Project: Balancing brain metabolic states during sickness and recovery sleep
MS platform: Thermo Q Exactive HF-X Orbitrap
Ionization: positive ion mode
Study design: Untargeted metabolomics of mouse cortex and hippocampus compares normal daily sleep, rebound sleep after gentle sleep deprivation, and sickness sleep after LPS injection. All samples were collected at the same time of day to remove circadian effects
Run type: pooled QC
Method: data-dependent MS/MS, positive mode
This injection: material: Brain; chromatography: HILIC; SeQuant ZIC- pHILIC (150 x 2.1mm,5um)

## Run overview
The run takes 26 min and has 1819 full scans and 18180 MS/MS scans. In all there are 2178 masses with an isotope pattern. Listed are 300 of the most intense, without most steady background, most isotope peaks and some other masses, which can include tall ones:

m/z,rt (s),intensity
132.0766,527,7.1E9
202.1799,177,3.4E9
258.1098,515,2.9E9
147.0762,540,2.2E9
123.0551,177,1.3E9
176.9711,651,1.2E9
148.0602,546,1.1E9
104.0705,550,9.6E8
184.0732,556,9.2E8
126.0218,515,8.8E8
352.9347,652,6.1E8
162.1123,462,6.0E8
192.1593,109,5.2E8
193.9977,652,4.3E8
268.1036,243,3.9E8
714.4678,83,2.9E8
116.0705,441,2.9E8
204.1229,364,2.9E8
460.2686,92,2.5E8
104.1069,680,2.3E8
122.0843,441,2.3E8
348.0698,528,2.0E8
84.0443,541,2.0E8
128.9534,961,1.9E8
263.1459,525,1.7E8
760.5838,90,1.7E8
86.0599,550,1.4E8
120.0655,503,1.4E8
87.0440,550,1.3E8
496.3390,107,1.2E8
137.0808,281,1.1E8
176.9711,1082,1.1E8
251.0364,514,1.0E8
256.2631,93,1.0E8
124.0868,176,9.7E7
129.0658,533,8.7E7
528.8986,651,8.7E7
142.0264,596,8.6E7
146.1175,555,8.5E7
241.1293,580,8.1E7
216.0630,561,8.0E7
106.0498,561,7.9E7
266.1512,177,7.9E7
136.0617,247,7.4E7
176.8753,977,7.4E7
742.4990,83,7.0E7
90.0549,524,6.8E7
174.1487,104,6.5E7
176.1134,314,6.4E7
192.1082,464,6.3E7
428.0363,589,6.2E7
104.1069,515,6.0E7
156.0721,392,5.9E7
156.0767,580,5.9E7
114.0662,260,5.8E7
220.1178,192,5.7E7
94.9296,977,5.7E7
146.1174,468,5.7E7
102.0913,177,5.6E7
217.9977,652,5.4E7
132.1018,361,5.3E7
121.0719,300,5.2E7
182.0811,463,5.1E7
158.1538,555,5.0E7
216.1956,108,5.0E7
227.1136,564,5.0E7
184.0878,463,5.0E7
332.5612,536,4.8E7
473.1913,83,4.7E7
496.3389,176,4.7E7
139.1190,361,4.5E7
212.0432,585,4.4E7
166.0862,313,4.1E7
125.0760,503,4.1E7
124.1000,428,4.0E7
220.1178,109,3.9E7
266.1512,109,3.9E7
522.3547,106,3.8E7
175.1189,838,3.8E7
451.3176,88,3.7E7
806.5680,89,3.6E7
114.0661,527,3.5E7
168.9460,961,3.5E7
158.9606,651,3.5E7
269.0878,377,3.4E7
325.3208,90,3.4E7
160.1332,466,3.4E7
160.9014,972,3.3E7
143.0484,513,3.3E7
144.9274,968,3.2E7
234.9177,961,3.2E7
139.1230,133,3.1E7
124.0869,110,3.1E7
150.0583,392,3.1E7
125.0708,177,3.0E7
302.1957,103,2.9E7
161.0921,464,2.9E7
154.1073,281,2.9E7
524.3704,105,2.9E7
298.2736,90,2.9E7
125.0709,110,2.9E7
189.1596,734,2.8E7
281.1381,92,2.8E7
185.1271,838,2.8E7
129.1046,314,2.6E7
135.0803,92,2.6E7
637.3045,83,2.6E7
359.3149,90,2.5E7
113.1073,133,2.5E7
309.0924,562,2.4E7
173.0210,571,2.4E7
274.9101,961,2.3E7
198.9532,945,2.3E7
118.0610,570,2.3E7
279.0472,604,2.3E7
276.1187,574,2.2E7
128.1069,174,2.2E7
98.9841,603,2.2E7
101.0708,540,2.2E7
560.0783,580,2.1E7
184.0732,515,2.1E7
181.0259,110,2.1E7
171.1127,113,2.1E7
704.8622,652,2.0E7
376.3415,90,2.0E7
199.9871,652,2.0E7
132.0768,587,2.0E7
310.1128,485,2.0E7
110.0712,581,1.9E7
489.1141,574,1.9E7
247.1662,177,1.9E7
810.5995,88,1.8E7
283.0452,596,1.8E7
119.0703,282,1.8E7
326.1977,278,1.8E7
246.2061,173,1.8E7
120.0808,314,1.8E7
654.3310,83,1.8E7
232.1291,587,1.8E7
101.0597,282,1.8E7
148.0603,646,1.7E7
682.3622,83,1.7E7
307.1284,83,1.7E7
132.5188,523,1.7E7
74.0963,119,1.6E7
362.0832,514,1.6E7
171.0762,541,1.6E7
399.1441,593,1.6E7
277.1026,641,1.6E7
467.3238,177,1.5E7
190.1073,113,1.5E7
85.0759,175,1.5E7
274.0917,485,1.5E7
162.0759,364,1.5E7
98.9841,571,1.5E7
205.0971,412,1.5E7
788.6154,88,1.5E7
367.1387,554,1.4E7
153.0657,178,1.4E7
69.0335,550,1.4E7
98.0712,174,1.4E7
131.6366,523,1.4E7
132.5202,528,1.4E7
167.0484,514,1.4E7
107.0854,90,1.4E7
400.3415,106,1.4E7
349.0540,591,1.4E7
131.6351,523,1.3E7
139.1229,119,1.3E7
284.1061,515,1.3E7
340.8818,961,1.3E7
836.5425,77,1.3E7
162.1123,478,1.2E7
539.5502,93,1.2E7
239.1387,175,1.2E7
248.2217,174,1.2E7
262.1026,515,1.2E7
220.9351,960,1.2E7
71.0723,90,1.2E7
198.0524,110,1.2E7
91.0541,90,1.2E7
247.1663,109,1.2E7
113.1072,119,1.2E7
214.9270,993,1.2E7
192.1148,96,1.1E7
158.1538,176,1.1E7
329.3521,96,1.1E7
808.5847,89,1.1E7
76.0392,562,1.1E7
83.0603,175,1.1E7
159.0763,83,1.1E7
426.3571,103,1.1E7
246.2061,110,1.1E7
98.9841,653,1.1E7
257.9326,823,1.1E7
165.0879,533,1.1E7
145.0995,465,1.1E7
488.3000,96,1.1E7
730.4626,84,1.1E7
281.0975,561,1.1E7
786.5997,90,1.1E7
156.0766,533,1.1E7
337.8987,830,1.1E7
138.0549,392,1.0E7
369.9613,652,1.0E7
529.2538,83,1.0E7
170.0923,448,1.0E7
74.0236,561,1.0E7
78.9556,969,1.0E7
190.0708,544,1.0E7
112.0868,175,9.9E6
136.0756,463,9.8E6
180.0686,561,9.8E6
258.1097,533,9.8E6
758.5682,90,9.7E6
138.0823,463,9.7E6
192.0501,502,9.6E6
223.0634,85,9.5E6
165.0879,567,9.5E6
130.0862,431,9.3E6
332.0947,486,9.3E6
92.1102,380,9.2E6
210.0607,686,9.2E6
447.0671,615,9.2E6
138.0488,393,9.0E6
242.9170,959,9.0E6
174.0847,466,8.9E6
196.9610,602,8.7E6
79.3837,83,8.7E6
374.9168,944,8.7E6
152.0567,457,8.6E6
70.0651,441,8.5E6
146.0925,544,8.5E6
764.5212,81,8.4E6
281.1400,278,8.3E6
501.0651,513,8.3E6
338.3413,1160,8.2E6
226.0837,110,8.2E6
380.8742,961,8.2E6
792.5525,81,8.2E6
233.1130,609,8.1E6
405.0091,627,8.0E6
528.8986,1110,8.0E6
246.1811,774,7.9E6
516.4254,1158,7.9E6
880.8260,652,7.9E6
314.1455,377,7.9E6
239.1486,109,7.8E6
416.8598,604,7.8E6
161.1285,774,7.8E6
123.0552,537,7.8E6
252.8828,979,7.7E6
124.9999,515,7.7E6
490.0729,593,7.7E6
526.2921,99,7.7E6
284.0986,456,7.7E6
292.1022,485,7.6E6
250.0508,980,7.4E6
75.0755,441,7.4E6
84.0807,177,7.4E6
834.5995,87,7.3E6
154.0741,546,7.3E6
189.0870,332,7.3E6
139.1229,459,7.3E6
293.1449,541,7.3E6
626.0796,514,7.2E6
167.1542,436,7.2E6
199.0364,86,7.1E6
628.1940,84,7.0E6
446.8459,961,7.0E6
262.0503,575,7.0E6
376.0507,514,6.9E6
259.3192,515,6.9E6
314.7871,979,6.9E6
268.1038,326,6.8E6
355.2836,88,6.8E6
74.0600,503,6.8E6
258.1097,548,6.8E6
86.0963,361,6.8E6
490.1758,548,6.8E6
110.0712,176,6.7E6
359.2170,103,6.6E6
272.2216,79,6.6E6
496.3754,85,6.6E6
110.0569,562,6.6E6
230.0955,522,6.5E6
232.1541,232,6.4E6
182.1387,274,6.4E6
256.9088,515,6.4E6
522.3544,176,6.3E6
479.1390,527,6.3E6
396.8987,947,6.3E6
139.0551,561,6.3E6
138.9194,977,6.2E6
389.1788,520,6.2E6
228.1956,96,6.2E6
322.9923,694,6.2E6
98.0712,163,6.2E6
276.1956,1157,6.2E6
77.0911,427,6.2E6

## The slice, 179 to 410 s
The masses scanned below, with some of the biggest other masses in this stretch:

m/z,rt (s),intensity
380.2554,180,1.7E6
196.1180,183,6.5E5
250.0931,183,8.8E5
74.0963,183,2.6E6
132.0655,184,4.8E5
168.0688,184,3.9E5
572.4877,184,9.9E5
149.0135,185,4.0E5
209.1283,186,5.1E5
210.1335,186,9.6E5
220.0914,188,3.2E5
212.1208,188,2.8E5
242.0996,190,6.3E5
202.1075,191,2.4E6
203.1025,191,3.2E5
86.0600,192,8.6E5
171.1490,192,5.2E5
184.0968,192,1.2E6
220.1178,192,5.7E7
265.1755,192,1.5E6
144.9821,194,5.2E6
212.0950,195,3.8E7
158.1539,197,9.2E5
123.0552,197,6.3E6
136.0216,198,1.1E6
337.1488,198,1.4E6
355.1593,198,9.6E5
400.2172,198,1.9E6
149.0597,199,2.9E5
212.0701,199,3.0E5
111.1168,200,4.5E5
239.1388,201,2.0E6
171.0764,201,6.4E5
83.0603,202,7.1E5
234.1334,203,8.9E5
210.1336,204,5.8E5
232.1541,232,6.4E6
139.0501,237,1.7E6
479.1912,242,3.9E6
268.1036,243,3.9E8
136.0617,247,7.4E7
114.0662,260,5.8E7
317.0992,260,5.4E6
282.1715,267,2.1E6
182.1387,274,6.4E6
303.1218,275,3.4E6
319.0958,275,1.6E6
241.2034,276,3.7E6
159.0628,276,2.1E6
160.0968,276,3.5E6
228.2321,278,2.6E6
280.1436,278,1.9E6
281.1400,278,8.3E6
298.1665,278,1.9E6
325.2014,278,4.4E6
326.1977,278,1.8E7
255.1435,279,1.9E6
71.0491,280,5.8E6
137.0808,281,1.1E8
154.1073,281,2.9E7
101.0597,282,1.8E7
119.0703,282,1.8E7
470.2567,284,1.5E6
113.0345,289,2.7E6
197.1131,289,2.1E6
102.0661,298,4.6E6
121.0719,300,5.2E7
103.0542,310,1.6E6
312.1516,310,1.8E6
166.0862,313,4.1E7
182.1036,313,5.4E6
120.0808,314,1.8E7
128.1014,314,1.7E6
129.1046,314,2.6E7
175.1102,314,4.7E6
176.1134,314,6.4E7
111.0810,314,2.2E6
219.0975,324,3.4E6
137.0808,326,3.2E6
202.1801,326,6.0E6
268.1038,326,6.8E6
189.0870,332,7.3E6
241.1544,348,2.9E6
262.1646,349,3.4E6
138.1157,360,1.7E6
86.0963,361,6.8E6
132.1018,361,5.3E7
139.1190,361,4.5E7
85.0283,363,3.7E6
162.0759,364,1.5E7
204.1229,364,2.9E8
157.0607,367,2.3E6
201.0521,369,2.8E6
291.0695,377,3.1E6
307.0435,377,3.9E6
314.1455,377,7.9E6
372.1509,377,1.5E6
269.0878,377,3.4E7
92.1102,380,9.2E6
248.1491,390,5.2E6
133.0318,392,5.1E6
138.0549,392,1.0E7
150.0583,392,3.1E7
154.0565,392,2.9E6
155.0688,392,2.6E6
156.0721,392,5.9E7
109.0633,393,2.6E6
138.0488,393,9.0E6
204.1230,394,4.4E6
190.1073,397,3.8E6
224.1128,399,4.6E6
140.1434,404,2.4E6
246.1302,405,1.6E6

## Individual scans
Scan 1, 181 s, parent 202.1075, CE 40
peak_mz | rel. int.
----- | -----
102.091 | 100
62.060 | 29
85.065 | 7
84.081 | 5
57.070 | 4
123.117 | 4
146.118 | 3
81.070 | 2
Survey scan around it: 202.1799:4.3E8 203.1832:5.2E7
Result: Composition C9H16NO4+; not identified further. Confidence 1.00.
Peak formulas, by exact mass:
- 62.060 C2H8NO+
- 84.081 C5H10N+
- 85.065 C5H9O+
- 102.091 C5H12NO+

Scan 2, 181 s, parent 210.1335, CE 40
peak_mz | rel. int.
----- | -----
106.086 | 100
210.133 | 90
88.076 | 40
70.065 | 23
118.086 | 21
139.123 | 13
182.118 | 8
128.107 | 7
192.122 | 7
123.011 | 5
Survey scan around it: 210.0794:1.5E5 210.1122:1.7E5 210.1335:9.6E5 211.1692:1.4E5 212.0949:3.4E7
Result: Composition C8H20NO5+; not identified further. Confidence 1.00. Likely class: Organonitrogen compounds.
Peak formulas, by exact mass:
- 70.065 C4H8N+
- 88.076 C4H10NO+
- 106.086 C4H12NO2+
- 118.086 C5H12NO2+
- 128.107 C7H14NO+
- 192.122 C8H18NO4+
- 210.133 precursor

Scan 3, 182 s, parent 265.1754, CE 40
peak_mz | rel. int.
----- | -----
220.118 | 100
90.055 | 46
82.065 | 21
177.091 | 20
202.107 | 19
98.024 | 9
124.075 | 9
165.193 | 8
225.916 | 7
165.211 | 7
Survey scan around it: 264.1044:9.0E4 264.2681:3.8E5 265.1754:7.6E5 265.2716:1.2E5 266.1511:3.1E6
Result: Likely formula C11H21NO5 ([M+NH4]+, ion C11H25N2O5+). Confidence 0.71.
Peak formulas, by exact mass:
- 82.065 C5H8N+
- 90.055 C3H8NO2+
- 98.024 C4H4NO2+
- 124.075 C7H10NO+
- 202.107 C9H16NO4+
- 220.118 C9H18NO5+

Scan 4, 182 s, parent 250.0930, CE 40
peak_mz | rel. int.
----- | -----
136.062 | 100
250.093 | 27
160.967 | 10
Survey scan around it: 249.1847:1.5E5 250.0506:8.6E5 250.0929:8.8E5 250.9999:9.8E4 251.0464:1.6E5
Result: Likely formula C10H11N5O3 ([M+H]+, ion C10H12N5O3+). This scan alone may not settle the call. Confidence 0.79.
Candidates for C10H11N5O3 [M+H]+, with the chance of each:
- Nc1ncnc2c1ncn2C1OC(CO)C=C1O, p=0.09
- Nc1ncnc2c1ncn2C1C=C(O)C(CO)O1 (in silico), p=0.05
- Nc1ncnc2c1ncn2C1OC(CO)C2OC21, p=0.03
- none of these, p=0.83
Peak formulas, by exact mass:
- 136.062 C5H6N5+
- 250.093 precursor

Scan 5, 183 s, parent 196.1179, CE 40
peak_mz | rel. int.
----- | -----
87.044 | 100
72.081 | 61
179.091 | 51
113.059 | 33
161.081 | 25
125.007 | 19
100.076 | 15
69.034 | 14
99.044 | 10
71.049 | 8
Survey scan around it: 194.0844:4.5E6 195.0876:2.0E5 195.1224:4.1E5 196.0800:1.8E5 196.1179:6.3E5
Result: Composition C7H18NO5+; not identified further. Confidence 1.00.
Peak formulas, by exact mass:
- 69.034 C4H5O+
- 71.049 C4H7O+
- 87.044 C4H7O2+
- 99.044 C5H7O2+
- 113.059 C6H9O2+
- 161.081 C7H13O4+
- 179.091 C7H15O5+

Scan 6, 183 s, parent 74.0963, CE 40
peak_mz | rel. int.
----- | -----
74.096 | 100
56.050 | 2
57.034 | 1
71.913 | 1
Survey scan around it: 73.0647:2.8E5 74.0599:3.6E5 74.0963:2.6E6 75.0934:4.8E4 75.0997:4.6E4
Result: Composition C4H12N+; not identified further. Possibly formed in the source.

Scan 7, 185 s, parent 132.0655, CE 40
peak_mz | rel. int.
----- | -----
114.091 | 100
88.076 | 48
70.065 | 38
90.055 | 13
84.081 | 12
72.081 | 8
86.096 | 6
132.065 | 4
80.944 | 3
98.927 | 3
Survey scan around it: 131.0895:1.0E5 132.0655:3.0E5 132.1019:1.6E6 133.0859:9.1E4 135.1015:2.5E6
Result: Likely formula C5H9NO3 ([M+H]+, ion C5H10NO3+). The spectrum may be mixed.

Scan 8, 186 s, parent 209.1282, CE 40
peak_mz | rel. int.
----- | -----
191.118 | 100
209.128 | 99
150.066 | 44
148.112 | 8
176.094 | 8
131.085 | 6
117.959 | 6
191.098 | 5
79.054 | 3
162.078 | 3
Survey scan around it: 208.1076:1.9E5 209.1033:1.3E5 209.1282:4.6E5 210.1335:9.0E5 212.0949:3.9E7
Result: Neutral losses: H2O to 191.118. Fragments with one fitting formula: 148.112 C10H14N+, 131.085 C10H11+.

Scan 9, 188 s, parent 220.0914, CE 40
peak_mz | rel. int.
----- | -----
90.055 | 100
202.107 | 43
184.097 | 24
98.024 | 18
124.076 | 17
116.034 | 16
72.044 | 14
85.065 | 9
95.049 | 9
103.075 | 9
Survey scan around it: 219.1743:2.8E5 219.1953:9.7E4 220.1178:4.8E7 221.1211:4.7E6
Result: Fragments with one fitting formula: 116.034 C4H6NO3+, 98.024 C4H4NO2+, 90.055 C3H8NO2+, 72.044 C3H6NO+. The spectrum may be mixed.

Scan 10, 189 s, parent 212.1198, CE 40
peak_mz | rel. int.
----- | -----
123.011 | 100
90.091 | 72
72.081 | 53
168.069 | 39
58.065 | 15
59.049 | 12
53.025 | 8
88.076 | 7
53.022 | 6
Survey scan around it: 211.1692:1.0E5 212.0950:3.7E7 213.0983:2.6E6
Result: Fragments with one fitting formula: 72.081 C4H10N+, 58.065 C3H8N+. The spectrum may be mixed.

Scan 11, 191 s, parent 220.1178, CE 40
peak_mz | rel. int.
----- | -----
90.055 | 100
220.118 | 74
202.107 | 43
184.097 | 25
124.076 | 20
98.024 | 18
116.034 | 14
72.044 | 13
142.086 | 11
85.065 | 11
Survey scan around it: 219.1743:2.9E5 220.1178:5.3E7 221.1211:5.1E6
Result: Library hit: pantothenic acid; C9H17NO5; [M+H]+; CC(C)(CO)C(O)C(=O)NCCC(=O)O. Class: Organic oxygen compounds > Organooxygen compounds.
Peak formulas, by exact mass:
- 72.044 C3H6NO+
- 85.065 C5H9O+
- 90.055 C3H8NO2+
- 98.024 C4H4NO2+
- 116.034 C4H6NO3+
- 124.076 C7H10NO+
- 142.086 C7H12NO2+
- 184.097 C9H14NO3+
- 202.107 C9H16NO4+
- 220.118 precursor

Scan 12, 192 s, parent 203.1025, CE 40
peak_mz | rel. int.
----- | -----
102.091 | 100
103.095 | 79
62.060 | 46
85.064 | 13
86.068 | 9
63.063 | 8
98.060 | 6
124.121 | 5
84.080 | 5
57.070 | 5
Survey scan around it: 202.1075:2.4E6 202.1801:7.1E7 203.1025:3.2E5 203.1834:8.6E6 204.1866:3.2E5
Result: Ion formula probably C8H15N2O4+. Confidence 0.74. The spectrum may be mixed.
Peak formulas, by exact mass:
- 57.070 C4H9+
- 62.060 C2H8NO+
- 84.080 C5H10N+
- 85.064 C5H9O+
- 98.060 C5H8NO+
- 102.091 C5H12NO+

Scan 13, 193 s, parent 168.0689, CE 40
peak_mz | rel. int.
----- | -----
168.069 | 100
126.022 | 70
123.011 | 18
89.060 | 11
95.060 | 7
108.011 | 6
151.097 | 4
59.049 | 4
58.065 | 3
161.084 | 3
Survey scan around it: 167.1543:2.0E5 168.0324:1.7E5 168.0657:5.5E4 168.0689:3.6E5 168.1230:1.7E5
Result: Likely formula C5H13NO3S ([M+H]+, ion C5H14NO3S+). Confidence 0.90.
Peak formulas, by exact mass:
- 58.065 C3H8N+
- 59.049 C3H7O+
- 89.060 C4H9O2+
- 108.011 C2H6NO2S+
- 123.011 C3H7O3S+
- 126.022 C2H8NO3S+
- 168.069 precursor

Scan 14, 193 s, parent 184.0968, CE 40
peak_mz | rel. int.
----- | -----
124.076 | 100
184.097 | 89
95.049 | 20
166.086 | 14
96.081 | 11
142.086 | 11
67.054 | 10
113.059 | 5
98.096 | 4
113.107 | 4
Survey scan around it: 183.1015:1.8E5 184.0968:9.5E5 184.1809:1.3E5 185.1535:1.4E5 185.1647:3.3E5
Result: Comes out with scan 11, and together they fit one molecule, C9H17NO5, as [M+H]+ there and [M+H-2H2O]+ here. That would make the ion C9H14NO3+.
Peak formulas, by exact mass:
- 67.054 C5H7+
- 95.049 C6H7O+
- 96.081 C6H10N+
- 98.096 C6H12N+
- 113.059 C6H9O2+
- 124.076 C7H10NO+
- 142.086 C7H12NO2+
- 166.086 C9H12NO2+
- 184.097 precursor

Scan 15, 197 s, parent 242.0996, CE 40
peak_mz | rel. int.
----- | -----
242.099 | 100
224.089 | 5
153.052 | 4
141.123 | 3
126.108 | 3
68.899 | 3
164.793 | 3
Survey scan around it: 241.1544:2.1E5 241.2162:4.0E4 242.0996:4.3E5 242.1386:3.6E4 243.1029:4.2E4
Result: Elutes with scan 11, and together they fit one molecule, C9H17NO5, as [M+H]+ there and [M+Na]+ here. [M+Na]+ of C9H17NO5; best candidate, uncertain: pantothenic acid, CC(C)(CO)C(O)C(=O)NCCC(=O)O.

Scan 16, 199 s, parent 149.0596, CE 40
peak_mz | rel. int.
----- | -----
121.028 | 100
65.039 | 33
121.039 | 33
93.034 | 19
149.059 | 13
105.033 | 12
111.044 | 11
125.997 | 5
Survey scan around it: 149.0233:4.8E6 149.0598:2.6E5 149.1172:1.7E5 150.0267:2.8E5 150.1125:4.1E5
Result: Composition C9H9O2+; not identified further. Confidence 1.00.
Candidates for C9H10O3 [M+H-H2O]+, with the chance of each:
- Ethyl salicylate, CCOC(=O)c1ccccc1O, p=0.20
- 2-Ethoxybenzoic acid, CCOc1ccccc1C(=O)O, p=0.03
- none of these, p=0.77
Peak formulas, by exact mass:
- 65.039 C5H5+
- 93.034 C6H5O+
- 105.033 C7H5O+
- 111.044 C6H7O2+
- 121.028 C7H5O2+
- 149.059 precursor

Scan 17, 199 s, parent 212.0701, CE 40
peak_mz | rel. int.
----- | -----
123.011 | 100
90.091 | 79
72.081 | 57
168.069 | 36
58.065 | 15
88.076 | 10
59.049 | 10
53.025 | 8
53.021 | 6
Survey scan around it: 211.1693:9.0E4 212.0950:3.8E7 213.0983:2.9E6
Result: Fragments with one fitting formula: 90.091 C4H12NO+, 88.076 C4H10NO+, 72.081 C4H10N+, 59.049 C3H7O+, 58.065 C3H8N+. The spectrum may be mixed.

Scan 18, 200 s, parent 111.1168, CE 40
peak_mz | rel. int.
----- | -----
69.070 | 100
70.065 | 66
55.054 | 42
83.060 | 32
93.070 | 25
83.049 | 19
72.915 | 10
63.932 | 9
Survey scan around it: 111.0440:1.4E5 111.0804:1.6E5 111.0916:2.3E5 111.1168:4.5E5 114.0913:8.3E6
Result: Neutral losses: C3H6 to 69.070, C4H8 to 55.054. Fragments with one fitting formula: 69.070 C5H9+, 55.054 C4H7+. The spectrum may be mixed.

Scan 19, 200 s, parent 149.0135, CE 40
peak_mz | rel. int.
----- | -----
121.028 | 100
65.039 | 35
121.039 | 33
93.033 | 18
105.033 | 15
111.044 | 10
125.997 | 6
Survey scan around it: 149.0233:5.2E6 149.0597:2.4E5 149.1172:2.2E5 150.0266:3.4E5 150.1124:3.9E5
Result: No confident match or formula. The spectrum may be mixed.

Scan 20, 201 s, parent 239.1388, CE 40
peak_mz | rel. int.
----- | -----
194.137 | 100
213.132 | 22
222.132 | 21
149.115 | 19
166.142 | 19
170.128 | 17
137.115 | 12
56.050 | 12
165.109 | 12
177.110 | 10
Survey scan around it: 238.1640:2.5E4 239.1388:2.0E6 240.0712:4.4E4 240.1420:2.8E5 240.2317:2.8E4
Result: Fragments with one fitting formula: 170.128 C8H16N3O+, 56.050 C3H6N+.

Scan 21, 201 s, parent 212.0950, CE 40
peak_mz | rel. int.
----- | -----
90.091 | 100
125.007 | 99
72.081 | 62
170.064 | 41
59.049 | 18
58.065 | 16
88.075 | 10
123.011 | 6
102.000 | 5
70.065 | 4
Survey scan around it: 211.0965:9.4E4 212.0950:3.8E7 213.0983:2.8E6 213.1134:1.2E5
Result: Likely formula C7H17NO4S ([M+H]+, ion C7H18NO4S+). Confidence 0.74.
Candidates for C7H17NO4S [M+H]+, with the chance of each:
- C[N+](C)(CCO)CCCS(=O)(=O)[O-], p=0.34
- CCN(CCO)CCCS(=O)(=O)O (in silico), p=0.04
- none of these, p=0.62
Peak formulas, by exact mass:
- 58.065 C3H8N+
- 59.049 C3H7O+
- 70.065 C4H8N+
- 72.081 C4H10N+
- 88.075 C4H10NO+
- 90.091 C4H12NO+
- 102.000 C3H4NOS+
- 123.011 C3H7O3S+

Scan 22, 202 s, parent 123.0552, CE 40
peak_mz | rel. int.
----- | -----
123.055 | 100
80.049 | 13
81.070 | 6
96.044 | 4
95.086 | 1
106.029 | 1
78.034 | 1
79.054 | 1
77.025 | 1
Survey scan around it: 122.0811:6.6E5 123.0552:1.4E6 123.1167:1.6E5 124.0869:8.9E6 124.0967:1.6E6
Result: Likely Nicotinamide, NC(=O)c1cccnc1 or a close isomer (C6H6N2O, [M+H]+). Confidence 0.82. Likely class: Pyridines and derivatives.
Candidates for C6H6N2O [M+H]+, with the chance of each:
- Nicotinamide, NC(=O)c1cccnc1, p=0.47
- none of these, p=0.53
Peak formulas, by exact mass:
- 78.034 C5H4N+
- 80.049 C5H6N+
- 96.044 C5H6NO+
- 106.029 C6H4NO+
- 123.055 precursor

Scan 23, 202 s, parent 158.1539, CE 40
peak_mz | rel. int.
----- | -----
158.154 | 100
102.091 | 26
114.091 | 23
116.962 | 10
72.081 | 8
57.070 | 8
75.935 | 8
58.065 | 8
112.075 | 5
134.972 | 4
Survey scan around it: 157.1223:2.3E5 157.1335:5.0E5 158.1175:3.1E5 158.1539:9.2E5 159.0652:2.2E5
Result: Likely formula C9H19NO ([M+H]+, ion C9H20NO+). Confidence 0.89.
Peak formulas, by exact mass:
- 57.070 C4H9+
- 58.065 C3H8N+
- 72.081 C4H10N+
- 102.091 C5H12NO+
- 114.091 C6H12NO+
- 158.154 precursor

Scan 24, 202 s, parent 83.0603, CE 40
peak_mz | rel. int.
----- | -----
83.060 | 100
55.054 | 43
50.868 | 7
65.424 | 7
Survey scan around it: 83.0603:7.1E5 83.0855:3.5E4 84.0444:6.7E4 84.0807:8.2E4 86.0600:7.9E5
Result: Composition C4H7N2+; not identified further. This scan alone may not settle the call.

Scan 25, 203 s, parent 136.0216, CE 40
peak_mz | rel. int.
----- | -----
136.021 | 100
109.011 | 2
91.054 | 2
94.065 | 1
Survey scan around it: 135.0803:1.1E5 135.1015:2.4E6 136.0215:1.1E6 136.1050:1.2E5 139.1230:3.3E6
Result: Ion formula probably C7H6NS+.

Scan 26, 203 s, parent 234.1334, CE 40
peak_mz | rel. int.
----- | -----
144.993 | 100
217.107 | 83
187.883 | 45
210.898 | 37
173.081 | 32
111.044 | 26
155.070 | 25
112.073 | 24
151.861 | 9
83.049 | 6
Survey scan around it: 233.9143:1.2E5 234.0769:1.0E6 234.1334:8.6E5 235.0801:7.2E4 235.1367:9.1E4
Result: Composition C10H20NO5+; not identified further. The spectrum may be mixed.

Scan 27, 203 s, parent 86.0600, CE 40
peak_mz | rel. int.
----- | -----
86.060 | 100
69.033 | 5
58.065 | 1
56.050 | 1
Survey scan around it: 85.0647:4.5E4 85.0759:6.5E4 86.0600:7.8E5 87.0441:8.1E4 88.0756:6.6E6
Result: [M+H]+ of C4H7NO; a weak lead is 2-Pyrrolidinone, OC1=NCCC1 or something close to it. Confidence 0.64.
Candidates, with the chance of each:
- 2-Pyrrolidinone, OC1=NCCC1 as [M+H]+, p=0.16
- gamma-Aminobutyric acid, NCCCC(=O)O as [M+H-H2O]+, p=0.05
- none of these, p=0.79
Peak formulas, by exact mass:
- 56.050 C3H6N+
- 58.065 C3H8N+
- 69.033 C4H5O+
- 86.060 precursor

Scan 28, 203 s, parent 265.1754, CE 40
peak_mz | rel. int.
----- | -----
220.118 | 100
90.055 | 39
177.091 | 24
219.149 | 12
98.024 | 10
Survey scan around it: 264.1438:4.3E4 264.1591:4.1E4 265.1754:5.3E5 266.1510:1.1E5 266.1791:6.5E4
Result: Likely formula C11H21NO5 ([M+NH4]+, ion C11H25N2O5+). This scan alone may not settle the call. Confidence 0.77.
Candidates for C11H21NO5 [M+NH4]+, with the chance of each:
- CCOC(=O)CCNC(=O)C(O)C(C)(C)CO, p=0.14
- CCOCC(C)(C)C(O)C(=O)NCCC(=O)O, p=0.03
- none of these, p=0.83
Peak formulas, by exact mass:
- 90.055 C3H8NO2+
- 98.024 C4H4NO2+
- 220.118 C9H18NO5+

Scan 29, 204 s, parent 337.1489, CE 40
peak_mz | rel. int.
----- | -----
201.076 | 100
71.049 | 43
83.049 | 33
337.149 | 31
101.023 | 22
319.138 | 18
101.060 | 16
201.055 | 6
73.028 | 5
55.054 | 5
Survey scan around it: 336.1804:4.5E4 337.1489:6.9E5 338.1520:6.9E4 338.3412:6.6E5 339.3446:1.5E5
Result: Composition C14H25O9+; not identified further. Confidence 0.94.
Peak formulas, by exact mass:
- 55.054 C4H7+
- 71.049 C4H7O+
- 73.028 C3H5O2+
- 83.049 C5H7O+
- 101.023 C4H5O3+
- 101.060 C5H9O2+
- 201.076 C9H13O5+
- 319.138 C14H23O8+
- 337.149 precursor

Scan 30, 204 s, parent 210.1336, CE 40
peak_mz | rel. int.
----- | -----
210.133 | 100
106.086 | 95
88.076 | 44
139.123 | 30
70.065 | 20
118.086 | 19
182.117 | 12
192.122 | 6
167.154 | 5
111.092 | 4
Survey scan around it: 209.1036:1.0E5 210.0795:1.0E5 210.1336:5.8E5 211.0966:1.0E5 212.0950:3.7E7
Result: Likely bis-tris, OCCN(CCO)C(CO)(CO)CO or a close isomer (C8H19NO5, [M+H]+). Confidence 0.80. Likely class: Organonitrogen compounds.
Candidates for C8H19NO5 [M+H]+, with the chance of each:
- bis-tris, OCCN(CCO)C(CO)(CO)CO, p=0.43
- none of these, p=0.57
Peak formulas, by exact mass:
- 70.065 C4H8N+
- 88.076 C4H10NO+
- 106.086 C4H12NO2+
- 118.086 C5H12NO2+
- 210.133 precursor

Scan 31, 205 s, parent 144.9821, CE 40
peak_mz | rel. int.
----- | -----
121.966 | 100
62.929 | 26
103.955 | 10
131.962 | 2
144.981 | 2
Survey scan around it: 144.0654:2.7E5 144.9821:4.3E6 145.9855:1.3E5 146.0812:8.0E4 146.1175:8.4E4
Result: Reads as inorganic or metal-containing ion. Confidence 0.80.

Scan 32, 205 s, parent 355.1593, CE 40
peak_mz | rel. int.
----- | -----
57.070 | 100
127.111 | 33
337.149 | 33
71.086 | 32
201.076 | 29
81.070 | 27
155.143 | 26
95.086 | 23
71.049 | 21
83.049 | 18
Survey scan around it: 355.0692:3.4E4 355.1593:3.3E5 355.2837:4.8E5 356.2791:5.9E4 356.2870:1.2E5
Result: Ion formula probably C14H27O10+. Confidence 0.65. The spectrum may be mixed.
Peak formulas, by exact mass:
- 57.070 C4H9+
- 71.049 C4H7O+
- 71.086 C5H11+
- 81.070 C6H9+
- 83.049 C5H7O+
- 95.086 C7H11+
- 127.111 C8H15O+
- 155.143 C10H19O+
- 337.149 C14H25O9+

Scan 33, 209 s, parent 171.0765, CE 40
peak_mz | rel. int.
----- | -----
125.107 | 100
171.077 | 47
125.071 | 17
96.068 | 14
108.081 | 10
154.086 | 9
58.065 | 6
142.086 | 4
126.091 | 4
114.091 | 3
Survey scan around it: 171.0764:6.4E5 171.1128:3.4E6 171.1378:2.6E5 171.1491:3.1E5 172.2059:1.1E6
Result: Ion formula probably C7H11N2O3+. The spectrum may be mixed.

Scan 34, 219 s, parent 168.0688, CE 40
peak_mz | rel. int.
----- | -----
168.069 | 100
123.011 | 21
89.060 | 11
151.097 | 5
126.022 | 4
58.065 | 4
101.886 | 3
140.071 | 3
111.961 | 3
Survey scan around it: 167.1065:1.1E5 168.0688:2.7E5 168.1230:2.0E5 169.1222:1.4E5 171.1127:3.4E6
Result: Likely formula C5H13NO3S ([M+H]+, ion C5H14NO3S+). Confidence 0.78. The spectrum may be mixed.
Candidates for C5H13NO3S [M+H]+, with the chance of each:
- 3-(dimethylamino)propane-1-sulfonic acid, CN(C)CCCS(=O)(=O)O, p=0.27
- 3-(ethylamino)propane-1-sulfonic acid, CCNCCCS(=O)(=O)O, p=0.04
- none of these, p=0.69
Peak formulas, by exact mass:
- 58.065 C3H8N+
- 89.060 C4H9O2+
- 123.011 C3H7O3S+
- 126.022 C2H8NO3S+
- 168.069 precursor

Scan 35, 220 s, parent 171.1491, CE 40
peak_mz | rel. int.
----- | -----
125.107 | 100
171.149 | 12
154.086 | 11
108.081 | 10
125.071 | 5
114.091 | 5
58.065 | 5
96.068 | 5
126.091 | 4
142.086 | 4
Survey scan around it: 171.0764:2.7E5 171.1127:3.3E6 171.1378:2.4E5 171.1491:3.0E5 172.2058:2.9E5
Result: Likely formula C9H18N2O ([M+H]+, ion C9H19N2O+). Confidence 0.80. The spectrum may be mixed.
Peak formulas, by exact mass:
- 58.065 C3H8N+
- 108.081 C7H10N+
- 114.091 C6H12NO+
- 125.107 C7H13N2+
- 126.091 C7H12NO+
- 171.149 precursor

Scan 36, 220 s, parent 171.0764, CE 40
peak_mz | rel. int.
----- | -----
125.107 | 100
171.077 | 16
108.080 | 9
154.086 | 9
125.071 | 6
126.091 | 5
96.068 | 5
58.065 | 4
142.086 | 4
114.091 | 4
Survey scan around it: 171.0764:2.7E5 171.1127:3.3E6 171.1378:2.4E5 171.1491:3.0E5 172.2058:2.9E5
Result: Ion formula probably C7H11N2O3+. The spectrum may be mixed.

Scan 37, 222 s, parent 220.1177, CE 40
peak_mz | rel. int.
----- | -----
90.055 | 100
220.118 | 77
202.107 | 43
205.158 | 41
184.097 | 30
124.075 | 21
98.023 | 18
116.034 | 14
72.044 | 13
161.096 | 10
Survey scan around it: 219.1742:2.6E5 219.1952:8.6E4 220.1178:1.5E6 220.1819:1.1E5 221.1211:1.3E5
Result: [M+H]+ of pantothenic acid (C9H17NO5); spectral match. C(CNC(=O)C(O)C(C)(C)CO)C(=O)O. (Organic oxygen compounds / Organooxygen compounds).
Peak formulas, by exact mass:
- 72.044 C3H6NO+
- 90.055 C3H8NO2+
- 98.023 C4H4NO2+
- 116.034 C4H6NO3+
- 124.075 C7H10NO+
- 184.097 C9H14NO3+
- 202.107 C9H16NO4+
- 220.118 precursor

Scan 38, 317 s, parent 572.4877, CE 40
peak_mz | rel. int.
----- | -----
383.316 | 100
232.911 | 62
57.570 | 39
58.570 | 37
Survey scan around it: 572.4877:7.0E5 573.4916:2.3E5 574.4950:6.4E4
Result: Composition C33H66NO6+; not identified further. This scan alone may not settle the call. Some main peaks are unassigned, so the spectrum may be mixed.

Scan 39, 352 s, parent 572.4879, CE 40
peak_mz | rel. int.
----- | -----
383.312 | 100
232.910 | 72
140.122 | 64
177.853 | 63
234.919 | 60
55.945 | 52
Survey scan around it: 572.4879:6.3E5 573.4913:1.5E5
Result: Ion formula probably C33H66NO6+. Some main peaks are unassigned, so the spectrum may be mixed.

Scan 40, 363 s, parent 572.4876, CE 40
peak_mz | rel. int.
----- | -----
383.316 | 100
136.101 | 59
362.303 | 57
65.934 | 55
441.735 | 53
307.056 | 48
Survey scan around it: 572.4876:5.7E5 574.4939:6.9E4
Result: triacylglycerol; TG 30:0; C33H62O6; [M+NH4]+. Sum composition; the individual chains are not resolved.
Peak formulas, by exact mass:
- 383.316 C23H43O4+

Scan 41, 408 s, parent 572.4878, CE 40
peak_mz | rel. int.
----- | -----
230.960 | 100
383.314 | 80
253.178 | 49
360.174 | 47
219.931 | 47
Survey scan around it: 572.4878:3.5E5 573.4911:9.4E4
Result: [M+NH4]+ of TG 30:0, C33H62O6 (rule-based lipid annotation).
Peak formulas, by exact mass:
- 383.314 C23H43O4+

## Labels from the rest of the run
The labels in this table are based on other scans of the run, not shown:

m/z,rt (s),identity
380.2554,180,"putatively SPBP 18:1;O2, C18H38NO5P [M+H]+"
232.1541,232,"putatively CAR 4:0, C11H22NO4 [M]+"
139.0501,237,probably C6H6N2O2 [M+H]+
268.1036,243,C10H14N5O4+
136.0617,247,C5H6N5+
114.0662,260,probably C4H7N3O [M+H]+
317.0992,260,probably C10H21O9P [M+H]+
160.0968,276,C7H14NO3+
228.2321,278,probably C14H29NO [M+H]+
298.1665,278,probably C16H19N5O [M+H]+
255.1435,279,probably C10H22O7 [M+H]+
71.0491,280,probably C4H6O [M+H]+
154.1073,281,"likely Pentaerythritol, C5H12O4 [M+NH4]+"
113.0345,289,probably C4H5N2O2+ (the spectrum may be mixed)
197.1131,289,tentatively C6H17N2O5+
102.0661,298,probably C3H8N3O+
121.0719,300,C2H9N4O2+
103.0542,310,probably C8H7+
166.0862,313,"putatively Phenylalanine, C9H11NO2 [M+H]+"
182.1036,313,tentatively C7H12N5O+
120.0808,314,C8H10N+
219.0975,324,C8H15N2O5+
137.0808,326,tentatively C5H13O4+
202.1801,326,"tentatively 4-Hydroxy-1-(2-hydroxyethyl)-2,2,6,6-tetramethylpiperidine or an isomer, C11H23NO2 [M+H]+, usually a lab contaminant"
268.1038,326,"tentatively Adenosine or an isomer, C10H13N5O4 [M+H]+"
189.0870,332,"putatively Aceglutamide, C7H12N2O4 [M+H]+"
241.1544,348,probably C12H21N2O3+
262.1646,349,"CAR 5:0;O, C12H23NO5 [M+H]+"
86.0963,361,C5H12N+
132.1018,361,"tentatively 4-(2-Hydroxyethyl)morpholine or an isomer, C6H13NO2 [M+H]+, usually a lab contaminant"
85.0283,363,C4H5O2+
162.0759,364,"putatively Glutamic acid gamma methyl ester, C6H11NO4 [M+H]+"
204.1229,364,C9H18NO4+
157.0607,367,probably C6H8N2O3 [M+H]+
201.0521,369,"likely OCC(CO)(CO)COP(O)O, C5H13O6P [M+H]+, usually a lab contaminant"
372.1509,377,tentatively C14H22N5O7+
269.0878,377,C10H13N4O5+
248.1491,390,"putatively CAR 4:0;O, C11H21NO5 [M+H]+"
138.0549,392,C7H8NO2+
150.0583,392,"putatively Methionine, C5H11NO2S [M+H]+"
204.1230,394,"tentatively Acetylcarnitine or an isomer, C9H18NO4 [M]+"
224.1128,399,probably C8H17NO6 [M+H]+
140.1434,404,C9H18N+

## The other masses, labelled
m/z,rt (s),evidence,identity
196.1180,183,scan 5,C7H18NO5+
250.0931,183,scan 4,probably C10H11N5O3 [M+H]+
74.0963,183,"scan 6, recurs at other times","probably C4H12N+ (perhaps background, or a peak's tail)"
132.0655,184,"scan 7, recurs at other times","probably C5H9NO3 [M+H]+ (the spectrum may be mixed) (perhaps background, or a peak's tail)"
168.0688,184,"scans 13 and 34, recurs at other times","probably C5H13NO3S [M+H]+ (perhaps background, or a peak's tail)"
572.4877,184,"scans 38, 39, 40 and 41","TG 30:0, C33H62O6 [M+NH4]+"
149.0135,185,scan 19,not assigned
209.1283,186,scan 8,not assigned
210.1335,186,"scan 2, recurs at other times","C8H20NO5+ (perhaps background, or a peak's tail)"
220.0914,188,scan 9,not assigned
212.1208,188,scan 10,not assigned
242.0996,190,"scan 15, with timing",probably [M+Na]+ of the molecule that gives 220.1178 (putatively pantothenic acid)
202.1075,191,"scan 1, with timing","C9H16NO4+, probably an in-source fragment of the molecule that gives 220.1178 (putatively pantothenic acid)"
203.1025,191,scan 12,tentatively C8H15N2O4+ (the spectrum may be mixed)
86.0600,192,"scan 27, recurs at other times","tentatively 2-Pyrrolidinone or an isomer, C4H7NO [M+H]+ (perhaps background, or a peak's tail)"
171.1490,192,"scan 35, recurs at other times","probably C9H18N2O [M+H]+ (the spectrum may be mixed) (perhaps background, or a peak's tail)"
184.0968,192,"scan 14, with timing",probably [M+H-2H2O]+ of the molecule that gives 220.1178 (putatively pantothenic acid)
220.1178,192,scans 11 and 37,"putatively pantothenic acid, C9H17NO5 [M+H]+"
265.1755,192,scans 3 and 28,probably C11H21NO5 [M+NH4]+
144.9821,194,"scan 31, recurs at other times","probably an inorganic or metal-containing ion (perhaps background, or a peak's tail)"
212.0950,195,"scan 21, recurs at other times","probably C7H17NO4S [M+H]+ (perhaps background, or a peak's tail)"
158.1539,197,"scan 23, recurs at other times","probably C9H19NO [M+H]+ (perhaps background, or a peak's tail)"
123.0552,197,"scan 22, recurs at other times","likely Nicotinamide or an isomer, C6H6N2O [M+H]+ (perhaps background, or a peak's tail)"
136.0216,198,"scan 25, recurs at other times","tentatively C7H6NS+ (perhaps background, or a peak's tail)"
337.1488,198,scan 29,C14H25O9+
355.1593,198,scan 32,tentatively C14H27O10+ (the spectrum may be mixed)
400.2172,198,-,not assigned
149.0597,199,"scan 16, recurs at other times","C9H9O2+ (perhaps background, or a peak's tail)"
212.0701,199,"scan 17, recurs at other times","not assigned (perhaps background, or a peak's tail)"
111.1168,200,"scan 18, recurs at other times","not assigned (perhaps background, or a peak's tail)"
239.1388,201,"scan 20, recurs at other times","not assigned (perhaps background, or a peak's tail)"
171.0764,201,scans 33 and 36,tentatively C7H11N2O3+ (the spectrum may be mixed)
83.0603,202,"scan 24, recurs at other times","probably C4H7N2+ (perhaps background, or a peak's tail)"
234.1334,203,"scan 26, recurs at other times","probably C10H20NO5+ (the spectrum may be mixed) (perhaps background, or a peak's tail)"
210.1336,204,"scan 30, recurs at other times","likely bis-tris or an isomer, C8H19NO5 [M+H]+, usually a lab contaminant (perhaps background, or a peak's tail)"
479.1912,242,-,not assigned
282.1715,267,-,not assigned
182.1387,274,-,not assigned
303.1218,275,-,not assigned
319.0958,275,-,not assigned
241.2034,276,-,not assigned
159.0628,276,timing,probably [M+Na]+ of the molecule that gives 154.1073 (likely Pentaerythritol)
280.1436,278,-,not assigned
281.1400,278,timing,probably [M+H-NH3]+ of the molecule that gives 298.1665 (C16H19N5O)
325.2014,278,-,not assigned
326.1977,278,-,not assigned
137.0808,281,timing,probably [M+H]+ of the molecule that gives 154.1073 (likely Pentaerythritol)
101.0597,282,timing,probably [M+H-2H2O]+ of the molecule that gives 154.1073 (likely Pentaerythritol)
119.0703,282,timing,probably [M+H-H2O]+ of the molecule that gives 154.1073 (likely Pentaerythritol)
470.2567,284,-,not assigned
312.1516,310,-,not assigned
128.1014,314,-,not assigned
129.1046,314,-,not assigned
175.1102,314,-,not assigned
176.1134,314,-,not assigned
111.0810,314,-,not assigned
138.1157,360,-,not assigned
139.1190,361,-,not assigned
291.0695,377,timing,probably [M+Na]+ of the molecule that gives 269.0878 (C10H12N4O5)
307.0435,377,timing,probably [M+K]+ of the molecule that gives 269.0878 (C10H12N4O5)
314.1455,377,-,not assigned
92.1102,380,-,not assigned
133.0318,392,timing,probably [M+H-NH3]+ of the molecule that gives 150.0583 (putatively Methionine)
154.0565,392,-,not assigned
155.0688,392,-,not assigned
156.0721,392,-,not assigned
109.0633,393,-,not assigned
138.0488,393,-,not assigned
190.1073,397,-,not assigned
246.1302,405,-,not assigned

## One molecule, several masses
- At 192 s, 4 masses probably come from one molecule, putatively pantothenic acid (C9H17NO5): 220.1178 [M+H]+, 242.0996 [M+Na]+, 184.0968 [M+H-2H2O]+ and 202.1075 fragment.
- At 278 s, 2 masses probably come from one molecule, C16H19N5O: 298.1665 [M+H]+ and 281.1400 [M+H-NH3]+.
- At 281 s, 5 masses probably come from one molecule, likely Pentaerythritol (C5H12O4): 154.1073 [M+NH4]+, 137.0808 [M+H]+, 159.0628 [M+Na]+, 119.0703 [M+H-H2O]+ and 101.0597 [M+H-2H2O]+.
- At 377 s, 3 masses probably come from one molecule, C10H12N4O5: 269.0878 [M+H]+, 291.0695 [M+Na]+ and 307.0435 [M+K]+.
- At 392 s, 2 masses probably come from one molecule, putatively Methionine (C5H11NO2S): 150.0583 [M+H]+ and 133.0318 [M+H-NH3]+.